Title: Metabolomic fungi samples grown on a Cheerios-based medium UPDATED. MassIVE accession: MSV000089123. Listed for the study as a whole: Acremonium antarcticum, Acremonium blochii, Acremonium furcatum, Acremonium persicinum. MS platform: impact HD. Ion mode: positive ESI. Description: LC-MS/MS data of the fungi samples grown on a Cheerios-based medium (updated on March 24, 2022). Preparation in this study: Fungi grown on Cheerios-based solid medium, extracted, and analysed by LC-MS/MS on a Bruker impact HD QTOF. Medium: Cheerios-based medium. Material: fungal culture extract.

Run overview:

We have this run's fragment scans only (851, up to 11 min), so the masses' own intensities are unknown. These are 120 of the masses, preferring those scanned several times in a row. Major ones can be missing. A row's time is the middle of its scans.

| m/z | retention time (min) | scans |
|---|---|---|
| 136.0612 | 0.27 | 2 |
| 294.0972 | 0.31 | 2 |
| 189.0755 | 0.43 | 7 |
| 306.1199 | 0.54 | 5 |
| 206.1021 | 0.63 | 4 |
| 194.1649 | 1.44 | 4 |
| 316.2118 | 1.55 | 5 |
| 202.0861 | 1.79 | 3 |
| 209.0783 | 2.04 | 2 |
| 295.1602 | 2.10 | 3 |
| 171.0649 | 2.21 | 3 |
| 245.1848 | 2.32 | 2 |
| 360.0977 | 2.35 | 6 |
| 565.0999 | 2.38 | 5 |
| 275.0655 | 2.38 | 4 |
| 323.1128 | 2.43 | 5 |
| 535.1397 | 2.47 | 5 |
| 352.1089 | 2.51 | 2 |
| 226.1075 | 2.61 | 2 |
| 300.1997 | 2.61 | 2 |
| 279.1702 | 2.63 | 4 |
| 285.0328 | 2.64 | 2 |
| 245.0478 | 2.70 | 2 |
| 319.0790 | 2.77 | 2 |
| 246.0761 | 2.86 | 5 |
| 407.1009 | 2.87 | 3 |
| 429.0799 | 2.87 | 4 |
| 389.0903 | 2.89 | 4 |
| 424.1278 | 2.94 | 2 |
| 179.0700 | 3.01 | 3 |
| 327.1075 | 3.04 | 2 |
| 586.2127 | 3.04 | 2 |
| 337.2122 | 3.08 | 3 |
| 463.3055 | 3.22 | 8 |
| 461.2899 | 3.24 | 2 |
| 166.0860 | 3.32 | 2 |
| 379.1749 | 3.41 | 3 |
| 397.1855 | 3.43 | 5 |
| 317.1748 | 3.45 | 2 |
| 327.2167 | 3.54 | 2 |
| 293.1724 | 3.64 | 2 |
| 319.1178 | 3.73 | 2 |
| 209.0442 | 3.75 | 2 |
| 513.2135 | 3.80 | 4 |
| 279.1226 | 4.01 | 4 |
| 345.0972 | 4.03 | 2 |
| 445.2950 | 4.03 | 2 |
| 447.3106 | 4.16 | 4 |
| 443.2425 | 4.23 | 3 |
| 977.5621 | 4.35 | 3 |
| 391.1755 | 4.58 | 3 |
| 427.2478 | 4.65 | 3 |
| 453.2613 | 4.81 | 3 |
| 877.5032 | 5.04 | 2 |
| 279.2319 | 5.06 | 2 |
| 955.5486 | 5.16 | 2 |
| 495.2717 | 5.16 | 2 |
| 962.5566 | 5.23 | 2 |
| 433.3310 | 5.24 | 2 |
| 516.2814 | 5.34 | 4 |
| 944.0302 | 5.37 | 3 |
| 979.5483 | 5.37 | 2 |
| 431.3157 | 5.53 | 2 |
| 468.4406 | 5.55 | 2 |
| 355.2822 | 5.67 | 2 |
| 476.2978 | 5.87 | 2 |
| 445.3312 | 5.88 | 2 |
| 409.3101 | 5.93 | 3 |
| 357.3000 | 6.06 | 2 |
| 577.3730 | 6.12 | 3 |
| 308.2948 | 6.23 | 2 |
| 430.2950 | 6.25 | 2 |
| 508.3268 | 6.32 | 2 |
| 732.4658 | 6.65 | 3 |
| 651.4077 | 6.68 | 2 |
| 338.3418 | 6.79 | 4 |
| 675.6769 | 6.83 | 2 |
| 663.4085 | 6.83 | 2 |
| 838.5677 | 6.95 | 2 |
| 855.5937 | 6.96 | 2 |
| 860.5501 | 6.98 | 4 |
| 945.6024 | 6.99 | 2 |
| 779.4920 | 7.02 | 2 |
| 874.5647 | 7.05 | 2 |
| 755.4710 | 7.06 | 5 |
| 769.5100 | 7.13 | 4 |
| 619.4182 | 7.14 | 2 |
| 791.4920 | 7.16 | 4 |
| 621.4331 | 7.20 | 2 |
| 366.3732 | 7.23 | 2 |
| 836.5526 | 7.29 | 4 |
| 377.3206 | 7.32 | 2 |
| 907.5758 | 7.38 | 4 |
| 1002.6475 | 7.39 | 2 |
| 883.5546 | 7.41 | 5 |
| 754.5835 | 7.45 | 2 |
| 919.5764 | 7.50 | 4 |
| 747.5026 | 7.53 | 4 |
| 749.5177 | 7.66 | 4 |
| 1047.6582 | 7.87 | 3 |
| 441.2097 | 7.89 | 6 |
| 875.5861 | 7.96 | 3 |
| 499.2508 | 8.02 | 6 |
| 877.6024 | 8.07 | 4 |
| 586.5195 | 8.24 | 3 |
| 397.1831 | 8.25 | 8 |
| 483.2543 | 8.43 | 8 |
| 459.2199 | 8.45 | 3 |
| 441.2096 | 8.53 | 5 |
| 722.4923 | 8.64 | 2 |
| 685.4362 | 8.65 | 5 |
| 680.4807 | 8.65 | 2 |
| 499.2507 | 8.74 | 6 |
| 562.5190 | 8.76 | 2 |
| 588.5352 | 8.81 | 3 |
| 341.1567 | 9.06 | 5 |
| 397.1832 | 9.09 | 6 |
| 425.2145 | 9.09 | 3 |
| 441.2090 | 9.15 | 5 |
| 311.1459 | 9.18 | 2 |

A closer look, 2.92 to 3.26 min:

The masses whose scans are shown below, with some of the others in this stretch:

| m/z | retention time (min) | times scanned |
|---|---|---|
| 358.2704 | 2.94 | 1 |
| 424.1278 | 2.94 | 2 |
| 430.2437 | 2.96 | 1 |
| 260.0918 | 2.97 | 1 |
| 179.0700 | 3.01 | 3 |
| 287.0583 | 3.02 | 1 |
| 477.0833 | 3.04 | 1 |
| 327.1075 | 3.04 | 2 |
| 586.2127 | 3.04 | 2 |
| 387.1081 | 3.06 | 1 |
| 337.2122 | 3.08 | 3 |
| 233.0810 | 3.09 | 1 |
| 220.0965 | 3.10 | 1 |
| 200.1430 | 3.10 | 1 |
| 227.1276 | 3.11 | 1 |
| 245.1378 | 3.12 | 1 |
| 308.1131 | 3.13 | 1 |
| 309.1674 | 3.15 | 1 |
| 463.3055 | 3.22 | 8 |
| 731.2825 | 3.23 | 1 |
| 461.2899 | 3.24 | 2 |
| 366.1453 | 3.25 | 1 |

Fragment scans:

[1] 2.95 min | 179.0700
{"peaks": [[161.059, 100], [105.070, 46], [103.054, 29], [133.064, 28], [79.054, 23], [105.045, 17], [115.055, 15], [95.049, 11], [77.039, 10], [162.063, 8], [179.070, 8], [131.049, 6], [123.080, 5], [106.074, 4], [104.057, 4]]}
The ion is C10H11O3+.
Fragment ions:
77.039: C6H5+ loss of C4H6O3
79.054: C6H7+ loss of C4H4O3
95.049: C6H7O+ loss of C4H4O2
103.054: C8H7+ loss of C2H4O3
105.070: C8H9+ loss of C2H2O3
115.055: C9H7+ loss of CH2O2 + H2O
131.049: C9H7O+ loss of CH4O2
133.064: C9H9O+ loss of CH2O2
161.059: C10H9O2+ loss of H2O
179.070: C10H11O3+ (precursor)

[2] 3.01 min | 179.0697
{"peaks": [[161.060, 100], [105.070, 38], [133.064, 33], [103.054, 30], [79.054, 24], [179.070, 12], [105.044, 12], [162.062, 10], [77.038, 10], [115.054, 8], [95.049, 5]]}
The ion is C10H11O3+.
Fragment ions:
77.038: C6H5+ loss of C4H6O3
79.054: C6H7+ loss of C4H4O3
95.049: C6H7O+ loss of C4H4O2
103.054: C8H7+ loss of C2H4O3
105.070: C8H9+ loss of C2H2O3
115.054: C9H7+ loss of CH2O2 + H2O
133.064: C9H9O+ loss of CH2O2
161.060: C10H9O2+ loss of H2O
179.070: C10H11O3+ (precursor)

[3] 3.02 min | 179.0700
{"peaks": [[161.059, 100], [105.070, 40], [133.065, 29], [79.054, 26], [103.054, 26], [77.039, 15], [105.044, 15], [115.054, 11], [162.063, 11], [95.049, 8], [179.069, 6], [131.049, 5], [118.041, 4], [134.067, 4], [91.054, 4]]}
The ion is C10H11O3+.
Fragment ions:
77.039: C6H5+ loss of C4H6O3
79.054: C6H7+ loss of C4H4O3
91.054: C7H7+ loss of C3H4O3
95.049: C6H7O+ loss of C4H4O2
103.054: C8H7+ loss of C2H4O3
105.070: C8H9+ loss of C2H2O3
115.054: C9H7+ loss of CH2O2 + H2O
131.049: C9H7O+ loss of CH4O2
133.065: C9H9O+ loss of CH2O2
161.059: C10H9O2+ loss of H2O
179.069: C10H11O3+ (precursor)

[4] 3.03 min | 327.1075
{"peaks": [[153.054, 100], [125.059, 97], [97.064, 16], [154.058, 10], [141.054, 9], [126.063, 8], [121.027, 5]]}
C15H19O8+; most likely C15H18O8 as [M+H]+. No structure assigned.
Fragment ions:
97.064: C6H9O+
121.027: C7H5O2+
125.059: C7H9O2+
141.054: C7H9O3+ loss of C8H10O5
153.054: C8H9O3+ loss of C7H10O5

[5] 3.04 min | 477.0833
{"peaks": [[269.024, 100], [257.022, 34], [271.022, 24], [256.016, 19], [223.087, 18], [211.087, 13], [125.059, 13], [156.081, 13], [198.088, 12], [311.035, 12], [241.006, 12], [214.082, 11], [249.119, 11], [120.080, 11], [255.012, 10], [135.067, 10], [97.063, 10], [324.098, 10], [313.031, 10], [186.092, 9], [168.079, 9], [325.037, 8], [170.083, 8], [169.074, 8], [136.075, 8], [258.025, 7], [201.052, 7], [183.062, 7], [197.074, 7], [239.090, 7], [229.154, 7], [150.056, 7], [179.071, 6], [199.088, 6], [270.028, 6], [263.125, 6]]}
Small ions: 156.081 C11H10N+, 120.080 C8H10N+. No formula scored well. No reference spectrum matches.

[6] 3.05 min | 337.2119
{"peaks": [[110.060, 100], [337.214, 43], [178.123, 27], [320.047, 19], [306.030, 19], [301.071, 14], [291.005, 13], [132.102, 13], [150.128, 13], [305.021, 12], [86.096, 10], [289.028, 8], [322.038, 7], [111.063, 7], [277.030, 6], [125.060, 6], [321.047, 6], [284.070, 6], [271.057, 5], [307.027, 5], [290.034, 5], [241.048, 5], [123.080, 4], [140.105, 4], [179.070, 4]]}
C18H29N2O4+; most likely C18H28N2O4 as [M+H]+. No structure assigned.
Fragment ions:
86.096: C5H12N+
110.060: C6H8NO+
125.060: C7H9O2+
132.102: C6H14NO2+
178.123: C11H16NO+ loss of C7H13NO3
179.070: C10H11O3+ loss of C8H18N2O
337.214: C18H29N2O4+ (precursor)

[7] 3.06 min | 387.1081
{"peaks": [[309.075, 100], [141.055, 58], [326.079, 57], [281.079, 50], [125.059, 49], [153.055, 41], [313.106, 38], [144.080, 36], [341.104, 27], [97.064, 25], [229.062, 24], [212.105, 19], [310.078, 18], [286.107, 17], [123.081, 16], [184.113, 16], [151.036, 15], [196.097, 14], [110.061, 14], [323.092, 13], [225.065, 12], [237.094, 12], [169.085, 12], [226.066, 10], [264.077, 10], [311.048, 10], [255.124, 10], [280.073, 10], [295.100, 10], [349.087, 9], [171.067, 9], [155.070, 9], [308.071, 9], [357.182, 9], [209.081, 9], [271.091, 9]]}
The ion is C20H19O8+.
Fragment ions:
97.064: C6H9O+
125.059: C7H9O2+
141.055: C7H9O3+
153.055: C8H9O3+
155.070: C8H11O3+
169.085: C9H13O3+
209.081: C11H13O4+ loss of C9H6O4
264.077: C17H12O3+•
281.079: C17H13O4+ loss of C3H6O4
309.075: C18H13O5+ loss of C2H6O3
313.106: C18H17O5+ loss of C2H2O3
323.092: C19H15O5+ loss of CH2O2 + H2O
326.079: C18H14O6+•

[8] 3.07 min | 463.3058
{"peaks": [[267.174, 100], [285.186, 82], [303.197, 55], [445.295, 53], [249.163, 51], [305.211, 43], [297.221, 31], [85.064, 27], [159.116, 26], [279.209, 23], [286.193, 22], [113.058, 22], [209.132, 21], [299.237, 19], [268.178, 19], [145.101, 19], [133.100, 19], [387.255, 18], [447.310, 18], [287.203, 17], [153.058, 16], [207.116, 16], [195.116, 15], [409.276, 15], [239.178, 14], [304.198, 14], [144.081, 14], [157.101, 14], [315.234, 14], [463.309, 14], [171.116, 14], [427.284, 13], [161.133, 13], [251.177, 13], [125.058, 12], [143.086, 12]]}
C27H43O6+; most likely C27H42O6 as [M+H]+. No structure assigned. Likely class: Steroids and steroid derivatives.
Fragment ions:
85.064: C5H9O+
133.100: C10H13+
143.086: C11H11+
145.101: C11H13+
157.101: C12H13+
159.116: C12H15+
171.116: C13H15+
195.116: C15H15+
207.116: C16H15+
209.132: C16H17+
239.178: C18H23+
249.163: C19H21+
285.186: C19H25O2+ loss of C8H18O4
286.193: C19H26O2+•
297.221: C21H29O+ loss of C6H14O5
299.237: C21H31O+ loss of C6H12O5
305.211: C19H29O3+ loss of C8H14O3
427.284: C27H39O4+ loss of 2 H2O
445.295: C27H41O5+ loss of H2O
463.309: C27H43O6+ (precursor)

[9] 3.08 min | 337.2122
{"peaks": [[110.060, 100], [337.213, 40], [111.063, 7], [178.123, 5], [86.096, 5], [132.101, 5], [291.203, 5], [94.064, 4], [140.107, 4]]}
C18H29N2O4+; most likely C18H28N2O4 as [M+H]+. No structure assigned.
Fragment ions:
86.096: C5H12N+
94.064: C6H8N+
110.060: C6H8NO+
140.107: C8H14NO+ loss of C10H15NO3
178.123: C11H16NO+ loss of C7H13NO3
337.213: C18H29N2O4+ (precursor)

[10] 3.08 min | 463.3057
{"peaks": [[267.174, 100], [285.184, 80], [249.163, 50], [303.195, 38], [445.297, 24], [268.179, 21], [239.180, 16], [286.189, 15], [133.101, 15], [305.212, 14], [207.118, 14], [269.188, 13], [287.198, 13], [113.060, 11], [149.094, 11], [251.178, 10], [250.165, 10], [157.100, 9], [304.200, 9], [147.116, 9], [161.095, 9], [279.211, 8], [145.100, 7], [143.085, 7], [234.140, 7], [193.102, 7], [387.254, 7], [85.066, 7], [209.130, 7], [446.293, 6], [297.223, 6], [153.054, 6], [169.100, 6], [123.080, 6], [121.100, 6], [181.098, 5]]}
C27H43O6+; most likely C27H42O6 as [M+H]+. No structure assigned. Likely class: Steroids and steroid derivatives.
Fragment ions:
113.060: C6H9O2+
133.101: C10H13+
143.085: C11H11+
145.100: C11H13+
147.116: C11H15+
153.054: C8H9O3+
157.100: C12H13+
161.095: C11H13O+
169.100: C13H13+
193.102: C15H13+
239.180: C18H23+
249.163: C19H21+
251.178: C19H23+
269.188: C19H25O+ loss of C8H18O5
285.184: C19H25O2+ loss of C8H18O4
303.195: C19H27O3+ loss of C8H16O3
305.212: C19H29O3+ loss of C8H14O3

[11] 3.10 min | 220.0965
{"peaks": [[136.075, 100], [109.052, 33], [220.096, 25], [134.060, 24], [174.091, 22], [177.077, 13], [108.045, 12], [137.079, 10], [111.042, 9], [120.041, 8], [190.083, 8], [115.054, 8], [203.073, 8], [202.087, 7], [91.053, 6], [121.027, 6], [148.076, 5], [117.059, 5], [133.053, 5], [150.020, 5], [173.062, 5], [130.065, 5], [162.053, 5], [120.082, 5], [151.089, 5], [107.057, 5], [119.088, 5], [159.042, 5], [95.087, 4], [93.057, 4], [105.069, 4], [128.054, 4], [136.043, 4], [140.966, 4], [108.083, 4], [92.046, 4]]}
The ion is C12H14NO3+.
Fragment ions:
91.053: C7H7+ loss of C5H7NO3
105.069: C8H9+ loss of C4H5NO3
109.052: C6H7NO+•
115.054: C9H7+ loss of C3H7NO3
130.065: C9H8N+ loss of C3H6O3
134.060: C8H8NO+ loss of C4H6O2
136.075: C8H10NO+ loss of C4H4O2
148.076: C9H10NO+ loss of C3H4O2
174.091: C11H12NO+ loss of CH2O2
177.077: C10H11NO2+•
220.096: C12H14NO3+ (precursor)

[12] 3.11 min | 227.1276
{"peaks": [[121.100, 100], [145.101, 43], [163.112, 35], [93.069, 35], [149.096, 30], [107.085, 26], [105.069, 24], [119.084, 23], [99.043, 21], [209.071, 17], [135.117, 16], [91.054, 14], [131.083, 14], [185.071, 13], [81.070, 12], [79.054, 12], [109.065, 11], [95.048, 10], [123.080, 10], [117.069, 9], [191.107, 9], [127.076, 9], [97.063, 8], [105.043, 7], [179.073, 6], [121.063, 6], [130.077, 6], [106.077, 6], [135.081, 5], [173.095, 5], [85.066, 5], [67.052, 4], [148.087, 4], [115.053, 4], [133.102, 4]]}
C12H19O4+; most likely C12H18O4 as [M+H]+. No structure assigned.
Fragment ions:
79.054: C6H7+ loss of C6H12O4
81.070: C6H9+ loss of C6H10O4
91.054: C7H7+ loss of C5H12O4
93.069: C7H9+ loss of C5H10O4
95.048: C6H7O+ loss of C6H12O3
99.043: C5H7O2+ loss of C7H12O2
105.069: C8H9+ loss of C4H10O4
107.085: C8H11+ loss of C4H8O4
109.065: C7H9O+ loss of C5H10O3
117.069: C9H9+
119.084: C9H11+ loss of C3H8O4
127.076: C7H11O2+ loss of C5H8O2
135.117: C10H15+ loss of C2H4O4
145.101: C11H13+
149.096: C10H13O+ loss of C2H6O3
163.112: C11H15O+ loss of CH2O2 + H2O
173.095: C12H13O+ loss of 3 H2O

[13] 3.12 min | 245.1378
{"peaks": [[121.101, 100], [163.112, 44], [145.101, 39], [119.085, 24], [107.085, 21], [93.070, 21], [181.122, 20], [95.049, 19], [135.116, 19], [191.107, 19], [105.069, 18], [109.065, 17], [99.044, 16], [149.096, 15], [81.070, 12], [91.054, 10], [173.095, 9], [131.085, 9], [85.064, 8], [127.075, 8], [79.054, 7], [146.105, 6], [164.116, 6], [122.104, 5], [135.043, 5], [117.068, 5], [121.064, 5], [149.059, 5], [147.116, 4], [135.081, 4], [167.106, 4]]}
Best ion formula, uncertain: C12H21O5+.
Fragment ions:
79.054: C6H7+ loss of C6H14O5
81.070: C6H9+ loss of C6H12O5
85.064: C5H9O+ loss of C7H12O4
91.054: C7H7+
93.070: C7H9+ loss of C5H12O5
95.049: C6H7O+ loss of C6H14O4
99.044: C5H7O2+ loss of C7H14O3
105.069: C8H9+
107.085: C8H11+ loss of C4H10O5
109.065: C7H9O+ loss of C5H12O4
119.085: C9H11+
121.064: C8H9O+
121.101: C9H13+ loss of C3H8O5
127.075: C7H11O2+ loss of C5H10O3
131.085: C10H11+
135.081: C9H11O+
135.116: C10H15+ loss of C2H6O5
145.101: C11H13+
147.116: C11H15+
149.059: C9H9O2+
149.096: C10H13O+
163.112: C11H15O+
167.106: C10H15O2+ loss of C2H6O3
173.095: C12H13O+
181.122: C11H17O2+ loss of CH2O2 + H2O
191.107: C12H15O2+ loss of 3 H2O

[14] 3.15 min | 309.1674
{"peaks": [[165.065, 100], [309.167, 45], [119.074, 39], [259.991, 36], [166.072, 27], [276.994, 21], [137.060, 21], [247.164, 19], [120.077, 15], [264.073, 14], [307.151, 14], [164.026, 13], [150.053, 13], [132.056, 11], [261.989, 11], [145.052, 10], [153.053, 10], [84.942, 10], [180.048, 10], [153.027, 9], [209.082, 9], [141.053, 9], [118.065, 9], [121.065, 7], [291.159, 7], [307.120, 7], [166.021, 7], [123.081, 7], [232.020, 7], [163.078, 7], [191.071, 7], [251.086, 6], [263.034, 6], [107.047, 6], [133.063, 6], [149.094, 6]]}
Small ions: 118.065 C8H8N+. No formula scored well. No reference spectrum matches.

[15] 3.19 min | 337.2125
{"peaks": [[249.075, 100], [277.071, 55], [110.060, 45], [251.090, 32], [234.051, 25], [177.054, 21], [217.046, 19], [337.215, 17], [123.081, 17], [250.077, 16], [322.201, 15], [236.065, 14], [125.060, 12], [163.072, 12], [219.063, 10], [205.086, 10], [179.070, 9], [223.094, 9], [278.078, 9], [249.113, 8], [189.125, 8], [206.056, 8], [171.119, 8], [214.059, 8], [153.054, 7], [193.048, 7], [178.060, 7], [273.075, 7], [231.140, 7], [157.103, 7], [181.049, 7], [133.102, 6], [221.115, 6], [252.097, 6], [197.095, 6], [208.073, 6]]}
The ion is C18H29N2O4+. This scan alone may not settle the call. Some main peaks are unassigned, so the spectrum may be mixed.

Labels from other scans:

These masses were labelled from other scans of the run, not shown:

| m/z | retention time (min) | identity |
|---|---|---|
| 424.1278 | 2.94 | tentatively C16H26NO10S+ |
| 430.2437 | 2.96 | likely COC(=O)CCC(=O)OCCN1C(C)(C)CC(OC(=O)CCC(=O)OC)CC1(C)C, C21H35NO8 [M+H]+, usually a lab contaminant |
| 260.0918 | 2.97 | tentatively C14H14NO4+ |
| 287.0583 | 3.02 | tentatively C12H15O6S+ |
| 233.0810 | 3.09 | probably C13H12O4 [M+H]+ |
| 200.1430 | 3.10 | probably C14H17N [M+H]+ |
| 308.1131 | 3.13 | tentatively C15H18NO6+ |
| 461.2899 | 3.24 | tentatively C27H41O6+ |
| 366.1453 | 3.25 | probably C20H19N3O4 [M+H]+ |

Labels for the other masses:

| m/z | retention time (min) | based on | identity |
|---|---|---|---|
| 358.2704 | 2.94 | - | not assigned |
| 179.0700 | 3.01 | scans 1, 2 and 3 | C10H11O3+ |
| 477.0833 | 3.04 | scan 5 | not assigned |
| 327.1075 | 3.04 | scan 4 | probably C15H18O8 [M+H]+ |
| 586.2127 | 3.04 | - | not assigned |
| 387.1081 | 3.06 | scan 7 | C20H19O8+ |
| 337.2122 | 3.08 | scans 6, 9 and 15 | probably C18H28N2O4 [M+H]+ |
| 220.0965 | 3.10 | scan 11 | C12H14NO3+ |
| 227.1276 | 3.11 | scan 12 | probably C12H18O4 [M+H]+ |
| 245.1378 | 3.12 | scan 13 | tentatively C12H21O5+ |
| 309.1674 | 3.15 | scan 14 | not assigned |
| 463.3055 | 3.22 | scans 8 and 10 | probably C27H42O6 [M+H]+ |
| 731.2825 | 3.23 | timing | probably [2M+H]+ of the molecule that gives 366.1453 (C20H19N3O4) |

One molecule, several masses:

- At 3.25 min, 2 masses probably come from one molecule, C20H19N3O4: 366.1453 [M+H]+ and 731.2825 [2M+H]+.